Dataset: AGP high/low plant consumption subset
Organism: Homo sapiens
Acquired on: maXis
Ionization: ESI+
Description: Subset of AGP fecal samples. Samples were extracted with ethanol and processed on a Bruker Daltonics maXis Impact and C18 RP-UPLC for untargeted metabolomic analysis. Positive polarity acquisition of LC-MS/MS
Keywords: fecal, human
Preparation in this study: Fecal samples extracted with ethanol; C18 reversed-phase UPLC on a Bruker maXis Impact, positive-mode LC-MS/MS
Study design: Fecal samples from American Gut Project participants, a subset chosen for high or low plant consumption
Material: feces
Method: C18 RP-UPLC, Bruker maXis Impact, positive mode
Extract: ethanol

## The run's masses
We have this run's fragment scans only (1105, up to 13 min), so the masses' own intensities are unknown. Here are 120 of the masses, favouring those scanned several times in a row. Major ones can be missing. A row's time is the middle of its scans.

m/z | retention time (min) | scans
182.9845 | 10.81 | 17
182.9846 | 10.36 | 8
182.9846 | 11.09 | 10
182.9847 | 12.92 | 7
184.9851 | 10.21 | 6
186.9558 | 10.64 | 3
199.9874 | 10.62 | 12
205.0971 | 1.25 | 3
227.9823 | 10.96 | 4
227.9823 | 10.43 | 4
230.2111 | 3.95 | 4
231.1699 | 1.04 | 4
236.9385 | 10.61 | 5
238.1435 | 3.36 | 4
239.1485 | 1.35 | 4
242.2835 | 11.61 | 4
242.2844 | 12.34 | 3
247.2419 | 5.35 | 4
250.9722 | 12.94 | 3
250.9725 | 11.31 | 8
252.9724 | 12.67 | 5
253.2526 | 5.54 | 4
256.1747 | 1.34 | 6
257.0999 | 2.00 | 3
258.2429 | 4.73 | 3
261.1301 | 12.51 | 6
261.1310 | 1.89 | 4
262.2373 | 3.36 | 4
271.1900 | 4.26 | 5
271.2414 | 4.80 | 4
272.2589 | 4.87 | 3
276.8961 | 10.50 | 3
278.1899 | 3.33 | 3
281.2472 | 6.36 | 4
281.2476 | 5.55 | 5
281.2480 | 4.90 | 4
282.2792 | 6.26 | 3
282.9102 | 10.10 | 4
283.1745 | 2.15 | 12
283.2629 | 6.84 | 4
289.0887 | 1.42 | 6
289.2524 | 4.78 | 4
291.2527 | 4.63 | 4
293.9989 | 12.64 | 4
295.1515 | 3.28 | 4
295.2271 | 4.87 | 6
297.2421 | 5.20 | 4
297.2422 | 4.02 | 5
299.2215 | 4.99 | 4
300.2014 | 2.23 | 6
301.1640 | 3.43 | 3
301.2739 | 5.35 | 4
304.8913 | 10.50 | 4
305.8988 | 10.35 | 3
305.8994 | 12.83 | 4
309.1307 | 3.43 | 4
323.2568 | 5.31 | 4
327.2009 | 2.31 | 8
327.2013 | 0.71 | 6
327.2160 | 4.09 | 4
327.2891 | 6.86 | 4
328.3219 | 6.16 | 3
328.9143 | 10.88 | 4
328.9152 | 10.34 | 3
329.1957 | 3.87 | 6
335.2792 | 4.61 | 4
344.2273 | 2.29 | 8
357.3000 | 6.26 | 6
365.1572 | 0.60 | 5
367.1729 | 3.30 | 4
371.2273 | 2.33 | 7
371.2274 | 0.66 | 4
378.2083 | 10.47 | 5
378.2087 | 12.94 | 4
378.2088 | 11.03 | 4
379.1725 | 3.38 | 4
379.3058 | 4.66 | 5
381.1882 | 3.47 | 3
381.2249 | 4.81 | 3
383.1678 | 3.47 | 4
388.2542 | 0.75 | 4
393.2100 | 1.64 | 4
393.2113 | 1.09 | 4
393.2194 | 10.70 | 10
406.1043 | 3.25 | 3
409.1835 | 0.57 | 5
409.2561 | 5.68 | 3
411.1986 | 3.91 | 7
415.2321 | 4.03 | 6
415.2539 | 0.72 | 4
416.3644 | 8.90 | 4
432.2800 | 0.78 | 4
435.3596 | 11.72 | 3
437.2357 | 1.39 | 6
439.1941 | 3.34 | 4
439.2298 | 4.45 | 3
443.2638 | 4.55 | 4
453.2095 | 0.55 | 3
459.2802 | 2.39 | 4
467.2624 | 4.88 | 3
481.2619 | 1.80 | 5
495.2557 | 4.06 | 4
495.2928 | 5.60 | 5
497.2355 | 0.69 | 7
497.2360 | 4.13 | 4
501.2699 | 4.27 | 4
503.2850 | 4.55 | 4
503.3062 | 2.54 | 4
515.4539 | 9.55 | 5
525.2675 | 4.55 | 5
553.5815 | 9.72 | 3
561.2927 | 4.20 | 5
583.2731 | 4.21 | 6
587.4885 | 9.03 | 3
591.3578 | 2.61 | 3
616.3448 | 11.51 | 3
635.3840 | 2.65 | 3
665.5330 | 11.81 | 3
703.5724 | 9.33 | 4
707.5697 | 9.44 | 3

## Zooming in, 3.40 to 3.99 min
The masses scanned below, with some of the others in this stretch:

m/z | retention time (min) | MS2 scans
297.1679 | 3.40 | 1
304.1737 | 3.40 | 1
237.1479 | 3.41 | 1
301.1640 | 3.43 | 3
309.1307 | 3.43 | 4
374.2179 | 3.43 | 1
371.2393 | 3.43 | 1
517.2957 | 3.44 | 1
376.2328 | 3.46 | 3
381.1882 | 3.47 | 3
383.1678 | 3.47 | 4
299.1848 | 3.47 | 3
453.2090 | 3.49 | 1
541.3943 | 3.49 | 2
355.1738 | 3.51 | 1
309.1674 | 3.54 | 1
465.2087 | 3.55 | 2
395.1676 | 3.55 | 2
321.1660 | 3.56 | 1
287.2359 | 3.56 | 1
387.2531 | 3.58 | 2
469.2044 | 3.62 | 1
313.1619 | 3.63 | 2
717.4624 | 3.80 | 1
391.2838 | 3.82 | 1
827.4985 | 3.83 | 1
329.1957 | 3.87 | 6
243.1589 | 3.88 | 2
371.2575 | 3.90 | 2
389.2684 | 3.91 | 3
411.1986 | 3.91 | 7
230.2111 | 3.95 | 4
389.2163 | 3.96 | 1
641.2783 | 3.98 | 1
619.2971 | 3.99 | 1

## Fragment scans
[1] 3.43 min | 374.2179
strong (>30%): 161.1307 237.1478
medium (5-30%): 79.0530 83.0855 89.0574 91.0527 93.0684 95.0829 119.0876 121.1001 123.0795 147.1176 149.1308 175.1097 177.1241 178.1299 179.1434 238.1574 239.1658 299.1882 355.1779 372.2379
Best ion formula, uncertain: C18H32NO7+. Another ion of the same compound would help confirm this. (p = 0.70).
Peaks: m/z 239.1658 C17H21N+• | m/z 238.1574 C17H20N+ | m/z 237.1478 C14H21O3+ (C4H11NO4 lost) | m/z 175.1097 C12H15O+ | m/z 161.1307 C12H17+ | m/z 149.1308 C11H17+ | m/z 123.0795 C8H11O+ | m/z 121.1001 C9H13+ | m/z 93.0684 C7H9+ | m/z 91.0527 C7H7+ | m/z 83.0855 C6H11+ | m/z 79.0530 C6H7+

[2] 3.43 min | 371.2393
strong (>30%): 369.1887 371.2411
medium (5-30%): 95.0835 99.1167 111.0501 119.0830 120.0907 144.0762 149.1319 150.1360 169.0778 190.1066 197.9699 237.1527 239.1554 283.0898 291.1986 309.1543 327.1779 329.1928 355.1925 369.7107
Fragments with one fitting formula: 149.1319 C11H17+, 144.0762 C5H10N3O2+, 99.1167 C7H15+.

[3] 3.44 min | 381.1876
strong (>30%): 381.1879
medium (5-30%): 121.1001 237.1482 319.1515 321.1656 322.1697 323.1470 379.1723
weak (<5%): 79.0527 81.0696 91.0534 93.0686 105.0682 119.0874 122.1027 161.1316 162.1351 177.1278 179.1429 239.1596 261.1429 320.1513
C18H30NaO7+; most likely C18H30O7 as [M+Na]+. No structure assigned. (p = 0.98).
Structure candidates for C18H30O7 [M+Na]+, most likely first: 2-[6-(2,4-diacetyloxybutyl)-3-methyloxan-2-yl]ethyl acetate, CC(=O)OCCC(CC1CCC(C)C(CCOC(C)=O)O1)OC(C)=O: 0.16 | not listed: 0.84
Peaks: m/z 381.1879 C18H30NaO7+ (precursor) | m/z 321.1656 C16H26NaO5+ (C2H4O2 lost) | m/z 239.1596 C12H24NaO3+ (C6H6O4 lost) | m/z 161.1316 C12H17+ | m/z 121.1001 C9H13+ | m/z 93.0686 C7H9+ | m/z 91.0534 C7H7+ | m/z 81.0696 C6H9+ | m/z 79.0527 C6H7+

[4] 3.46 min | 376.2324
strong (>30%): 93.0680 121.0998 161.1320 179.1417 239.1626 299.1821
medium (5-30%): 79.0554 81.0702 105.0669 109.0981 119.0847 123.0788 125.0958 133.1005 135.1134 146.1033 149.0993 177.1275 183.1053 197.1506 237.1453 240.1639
Comes out with scan 3, and the two masses fit one molecule, C18H30O7, as [M+Na]+ there and [M+NH4]+ here. That would make the ion C18H34NO7+.
Peaks: m/z 239.1626 C14H23O3+ (C4H11NO4 lost) | m/z 179.1417 C12H19O+ (C6H15NO6 lost) | m/z 161.1320 C12H17+ | m/z 133.1005 C10H13+ | m/z 125.0958 C8H13O+ | m/z 123.0788 C8H11O+ | m/z 121.0998 C9H13+ | m/z 119.0847 C9H11+ | m/z 81.0702 C6H9+

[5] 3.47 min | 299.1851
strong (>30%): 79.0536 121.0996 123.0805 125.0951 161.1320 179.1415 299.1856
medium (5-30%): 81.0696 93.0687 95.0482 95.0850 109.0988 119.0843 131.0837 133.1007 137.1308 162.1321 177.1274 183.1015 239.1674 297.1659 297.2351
Ion formula C16H27O5+; adduct and structure open. (p = 0.93).
Structure candidates for C16H26O5 [M+H]+, most likely first: COC1OC2OC3(C)OC24C(CC3O)C(C)CCC4C1C: 0.15 | COC1OC(OC(C)=O)C23OCCC2C(C)CCC3C1C: 0.15 | CC(=O)OCCCC12OC1(C)CC(OC(C)=O)CC2(C)C: 0.10 | not listed: 0.60
Peaks: m/z 299.1856 C16H27O5+ (precursor) | m/z 179.1415 C12H19O+ (C4H8O4 lost) | m/z 161.1320 C12H17+ (C4H10O5 lost) | m/z 137.1308 C10H17+ (C6H10O5 lost) | m/z 133.1007 C10H13+ (C6H14O5 lost) | m/z 131.0837 C10H11+ | m/z 125.0951 C8H13O+ (C8H14O4 lost) | m/z 123.0805 C8H11O+ (C8H16O4 lost) | m/z 121.0996 C9H13+ (C7H14O5 lost) | m/z 119.0843 C9H11+ (C7H16O5 lost) | m/z 95.0850 C7H11+ | m/z 95.0482 C6H7O+ | m/z 93.0687 C7H9+ | m/z 81.0696 C6H9+ | m/z 79.0536 C6H7+

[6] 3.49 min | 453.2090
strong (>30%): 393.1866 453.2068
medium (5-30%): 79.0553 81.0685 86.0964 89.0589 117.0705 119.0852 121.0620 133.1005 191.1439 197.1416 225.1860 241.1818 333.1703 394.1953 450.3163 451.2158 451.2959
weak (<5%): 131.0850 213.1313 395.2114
Mass differences fit C2H4O2 to 393.1866. Fragments with one fitting formula: 133.1005 C10H13+, 131.0850 C10H11+, 119.0852 C9H11+, 89.0589 C4H9O2+.

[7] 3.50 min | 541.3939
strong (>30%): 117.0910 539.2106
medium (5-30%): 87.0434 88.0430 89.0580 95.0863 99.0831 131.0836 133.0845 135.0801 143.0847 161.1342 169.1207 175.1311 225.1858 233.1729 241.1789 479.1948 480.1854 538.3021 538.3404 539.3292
C27H57O10+; most likely C27H56O10 as [M+H]+. No structure assigned. (p = 0.75). Class: Organooxygen compounds.
Structure candidates for C27H56O10 [M+H]+, most likely first: PPG (9), CC(O)COC(C)COC(C)COC(C)COC(C)COC(C)COC(C)COC(C)COC(C)CO: 0.43 | CCCCCCCCCOCCOCCOCCOCCOCCOCCOCCOCCOCCO: 0.03 | CCCCCCCCCC(O)COCCOCCOCCOCCOCCOCCOCCOCCO: 0.03 | not listed: 0.51
Peaks: m/z 241.1789 C14H25O3+ | m/z 233.1729 C12H25O4+ | m/z 175.1311 C9H19O3+ | m/z 169.1207 C10H17O2+ | m/z 143.0847 C11H11+ | m/z 135.0801 C9H11O+ | m/z 133.0845 C6H13O3+ | m/z 117.0910 C6H13O2+ | m/z 87.0434 C4H7O2+

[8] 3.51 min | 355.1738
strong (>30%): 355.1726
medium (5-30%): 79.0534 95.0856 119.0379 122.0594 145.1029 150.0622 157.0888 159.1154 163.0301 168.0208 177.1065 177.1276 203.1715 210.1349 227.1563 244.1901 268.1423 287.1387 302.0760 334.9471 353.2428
Fragments with one fitting formula: 159.1154 C12H15+, 122.0594 C7H8NO+, 79.0534 C6H7+.

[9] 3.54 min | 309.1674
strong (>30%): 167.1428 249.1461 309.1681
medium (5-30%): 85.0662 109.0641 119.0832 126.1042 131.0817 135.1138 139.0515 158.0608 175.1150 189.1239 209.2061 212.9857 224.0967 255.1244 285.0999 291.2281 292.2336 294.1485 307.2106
Mass differences fit C2H4O2 to 249.1461. Fragments with one fitting formula: 109.0641 C7H9O+.

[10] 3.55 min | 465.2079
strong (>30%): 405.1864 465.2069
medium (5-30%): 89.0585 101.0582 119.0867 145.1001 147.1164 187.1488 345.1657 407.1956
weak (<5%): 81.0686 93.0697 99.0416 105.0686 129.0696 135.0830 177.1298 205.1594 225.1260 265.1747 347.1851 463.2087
Best ion formula, uncertain: C22H34NaO9+. This scan alone may not settle the call. (p = 0.83).
Peaks: m/z 465.2069 C22H34NaO9+ (precursor) | m/z 405.1864 C20H30NaO7+ (C2H4O2 lost) | m/z 345.1657 C18H26NaO5+ (C4H8O4 lost) | m/z 265.1747 C14H26NaO3+ | m/z 225.1260 C16H17O+ | m/z 147.1164 C11H15+ | m/z 145.1001 C11H13+ | m/z 129.0696 C10H9+ | m/z 105.0686 C8H9+ | m/z 101.0582 C5H9O2+ | m/z 99.0416 C3H8NaO2+ | m/z 93.0697 C7H9+ | m/z 89.0585 C4H9O2+ | m/z 81.0686 C6H9+

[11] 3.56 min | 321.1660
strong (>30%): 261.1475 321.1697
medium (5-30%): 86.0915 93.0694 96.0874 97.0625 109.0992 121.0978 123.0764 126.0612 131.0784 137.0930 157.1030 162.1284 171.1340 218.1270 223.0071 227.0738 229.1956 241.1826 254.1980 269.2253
Fragments with one fitting formula: 93.0694 C7H9+.

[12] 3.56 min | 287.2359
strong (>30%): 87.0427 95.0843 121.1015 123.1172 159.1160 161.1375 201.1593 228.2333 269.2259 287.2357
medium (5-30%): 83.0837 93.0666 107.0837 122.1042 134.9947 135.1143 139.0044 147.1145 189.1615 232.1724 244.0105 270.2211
Best ion formula, uncertain: C20H31O+. Some main peaks are unassigned, so the spectrum may be mixed.

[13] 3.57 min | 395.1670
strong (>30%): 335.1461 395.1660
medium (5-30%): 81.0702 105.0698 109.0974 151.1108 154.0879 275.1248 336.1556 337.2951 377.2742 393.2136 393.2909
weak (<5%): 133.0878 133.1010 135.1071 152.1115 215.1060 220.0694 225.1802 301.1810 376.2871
Ion formula C18H28NaO8+; adduct and structure open. (p = 0.95).
Peaks: m/z 395.1660 C18H28NaO8+ (precursor) | m/z 336.1556 C18H24O6+• | m/z 335.1461 C18H23O6+ | m/z 220.0694 C10H13NaO4+• | m/z 215.1060 C14H15O2+ | m/z 151.1108 C10H15O+ | m/z 133.1010 C10H13+ | m/z 105.0698 C8H9+ | m/z 81.0702 C6H9+

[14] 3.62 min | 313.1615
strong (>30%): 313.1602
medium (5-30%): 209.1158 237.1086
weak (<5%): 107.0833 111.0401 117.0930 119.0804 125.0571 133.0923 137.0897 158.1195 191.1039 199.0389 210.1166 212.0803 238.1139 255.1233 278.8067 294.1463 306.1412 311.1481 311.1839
Best ion formula, uncertain: C14H26NaO6+. (p = 0.79).
Peaks: m/z 313.1602 C14H26NaO6+ (precursor) | m/z 237.1086 C11H18NaO4+ (C3H8O2 lost) | m/z 209.1158 C12H17O3+ | m/z 191.1039 C10H16NaO2+ (C4H10O4 lost) | m/z 125.0571 C5H10NaO2+ (C9H16O4 lost) | m/z 111.0401 C4H8NaO2+

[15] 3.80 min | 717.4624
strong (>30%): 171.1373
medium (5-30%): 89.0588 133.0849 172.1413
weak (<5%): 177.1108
[M+H]+ of C34H68O15, probably CCCCCCCC(=O)OCCOCCOCCOCCOCCOCCOCCOCCOCCOCCOCCOCCOCCO. (p = 0.75).
Structure candidates for C34H68O15 [M+H]+, most likely first: CCCCCCCC(=O)OCCOCCOCCOCCOCCOCCOCCOCCOCCOCCOCCOCCOCCO: 0.75 | not listed: 0.25
Peaks: m/z 177.1108 C8H17O4+ from *CCOCCOCCOCCO | m/z 171.1373 C10H19O2+ from *CCOC(=O)CCCCCCC | m/z 133.0849 C6H13O3+ from *CCOCCOCCO | m/z 89.0588 C4H9O2+ from *CCOCCO

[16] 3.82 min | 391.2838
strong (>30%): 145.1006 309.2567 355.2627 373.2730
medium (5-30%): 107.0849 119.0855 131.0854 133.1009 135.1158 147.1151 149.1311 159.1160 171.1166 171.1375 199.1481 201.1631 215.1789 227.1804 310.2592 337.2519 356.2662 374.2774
Ion formula C24H39O4+; adduct and structure open.

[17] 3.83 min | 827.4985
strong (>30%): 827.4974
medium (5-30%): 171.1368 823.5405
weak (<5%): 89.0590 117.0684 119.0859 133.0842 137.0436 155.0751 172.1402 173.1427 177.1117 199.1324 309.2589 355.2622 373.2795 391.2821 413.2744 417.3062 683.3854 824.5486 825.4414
Fragments with one fitting formula: 171.1368 C10H19O2+, 89.0590 C4H9O2+. Commonly read as 89.0590 (polyethylene glycol unit), though other structures fit.

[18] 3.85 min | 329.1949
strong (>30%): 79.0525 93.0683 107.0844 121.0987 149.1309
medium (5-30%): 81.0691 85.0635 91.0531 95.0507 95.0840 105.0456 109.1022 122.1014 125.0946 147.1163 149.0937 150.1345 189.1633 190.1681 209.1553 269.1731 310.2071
C17H29O6+; most likely C17H28O6 as [M+H]+. No structure assigned. This scan alone may not settle the call. (p = 0.84).
Peaks: m/z 269.1731 C15H25O4+ (C2H4O2 lost) | m/z 189.1633 C14H21+ (C3H8O6 lost) | m/z 149.1309 C11H17+ (C6H12O6 lost) | m/z 147.1163 C11H15+ (C6H14O6 lost) | m/z 125.0946 C8H13O+ | m/z 107.0844 C8H11+ | m/z 95.0840 C7H11+ | m/z 91.0531 C7H7+ | m/z 85.0635 C5H9O+ | m/z 81.0691 C6H9+

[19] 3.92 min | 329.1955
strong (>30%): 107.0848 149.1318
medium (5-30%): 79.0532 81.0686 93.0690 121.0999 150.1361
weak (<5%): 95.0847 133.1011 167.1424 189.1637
C17H29O6+; most likely C17H28O6 as [M+H]+. No structure assigned. (p = 0.90).
Peaks: m/z 167.1424 C11H19O+ (C6H10O5 lost) | m/z 149.1318 C11H17+ (C6H12O6 lost) | m/z 121.0999 C9H13+ | m/z 107.0848 C8H11+ | m/z 93.0690 C7H9+ | m/z 81.0686 C6H9+ | m/z 79.0532 C6H7+

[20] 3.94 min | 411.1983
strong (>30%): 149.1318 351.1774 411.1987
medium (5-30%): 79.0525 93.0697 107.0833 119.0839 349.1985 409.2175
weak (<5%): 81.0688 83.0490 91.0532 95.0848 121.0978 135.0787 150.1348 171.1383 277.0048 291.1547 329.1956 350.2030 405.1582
C19H32NaO8+; most likely C19H32O8 as [M+Na]+. No structure assigned. (p = 0.95). Class: Carboxylic acids and derivatives.
Peaks: m/z 411.1987 C19H32NaO8+ (precursor) | m/z 351.1774 C19H27O6+ | m/z 291.1547 C15H24NaO4+ (C4H8O4 lost) | m/z 149.1318 C11H17+ | m/z 135.0787 C9H11O+ | m/z 119.0839 C9H11+ | m/z 93.0697 C7H9+ | m/z 91.0532 C7H7+ | m/z 81.0688 C6H9+

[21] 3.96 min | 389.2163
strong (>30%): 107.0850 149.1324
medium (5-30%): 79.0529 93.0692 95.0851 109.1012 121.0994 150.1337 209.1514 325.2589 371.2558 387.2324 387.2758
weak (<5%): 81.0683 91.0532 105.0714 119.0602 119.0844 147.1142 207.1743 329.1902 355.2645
Appears at about the same time as scan 20, and the two masses fit one molecule, C19H32O8, as [M+Na]+ there and [M+H]+ here. That would make the ion C19H33O8+.
Peaks: m/z 209.1514 C13H21O2+ (C6H12O6 lost) | m/z 149.1324 C11H17+ | m/z 109.1012 C8H13+ | m/z 107.0850 C8H11+ | m/z 95.0851 C7H11+ | m/z 93.0692 C7H9+ | m/z 79.0529 C6H7+

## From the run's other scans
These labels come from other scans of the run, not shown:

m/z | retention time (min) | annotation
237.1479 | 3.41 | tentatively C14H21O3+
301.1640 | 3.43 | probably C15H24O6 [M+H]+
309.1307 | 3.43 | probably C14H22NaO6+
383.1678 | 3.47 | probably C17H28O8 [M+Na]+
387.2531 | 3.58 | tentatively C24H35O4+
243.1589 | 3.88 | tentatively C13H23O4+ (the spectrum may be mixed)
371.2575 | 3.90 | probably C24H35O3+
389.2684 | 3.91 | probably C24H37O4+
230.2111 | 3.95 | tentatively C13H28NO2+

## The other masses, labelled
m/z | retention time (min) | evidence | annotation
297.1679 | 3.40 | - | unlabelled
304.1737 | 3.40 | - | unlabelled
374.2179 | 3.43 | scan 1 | tentatively C18H32NO7+
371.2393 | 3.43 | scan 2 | unlabelled
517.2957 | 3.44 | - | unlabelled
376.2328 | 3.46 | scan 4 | probably C18H30O7 [M+NH4]+
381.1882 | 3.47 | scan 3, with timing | probably [M+Na]+ of the molecule that gives 376.2328 (C18H30O7)
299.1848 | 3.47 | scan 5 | C16H27O5+
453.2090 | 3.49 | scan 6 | unlabelled
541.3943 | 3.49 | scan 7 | probably C27H56O10 [M+H]+
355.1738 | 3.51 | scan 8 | unlabelled
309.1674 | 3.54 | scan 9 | unlabelled
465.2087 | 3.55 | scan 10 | tentatively C22H34NaO9+
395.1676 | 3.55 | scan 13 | C18H28NaO8+
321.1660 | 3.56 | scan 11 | unlabelled
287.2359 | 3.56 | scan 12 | tentatively C20H31O+ (the spectrum may be mixed)
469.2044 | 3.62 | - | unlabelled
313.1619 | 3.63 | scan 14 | tentatively C14H26NaO6+
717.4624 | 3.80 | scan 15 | likely CCCCCCCC(=O)OCCOCCOCCOCCOCCOCCOCCOCCOCCOCCOCCOCCOCCO, C34H68O15 [M+H]+, usually a lab contaminant
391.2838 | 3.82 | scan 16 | probably C24H39O4+
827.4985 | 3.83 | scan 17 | unlabelled
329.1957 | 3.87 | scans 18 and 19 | probably C17H28O6 [M+H]+
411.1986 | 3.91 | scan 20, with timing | probably [M+Na]+ of the molecule that gives 389.2163 (C19H32O8)
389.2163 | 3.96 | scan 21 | probably C19H32O8 [M+H]+
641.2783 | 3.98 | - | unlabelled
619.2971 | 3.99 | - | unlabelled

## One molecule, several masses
- At 3.46 min, 2 masses probably come from one molecule, C18H30O7: 376.2328 [M+NH4]+ and 381.1882 [M+Na]+.
- At 3.96 min, 2 masses probably come from one molecule, C19H32O8: 389.2163 [M+H]+ and 411.1986 [M+Na]+.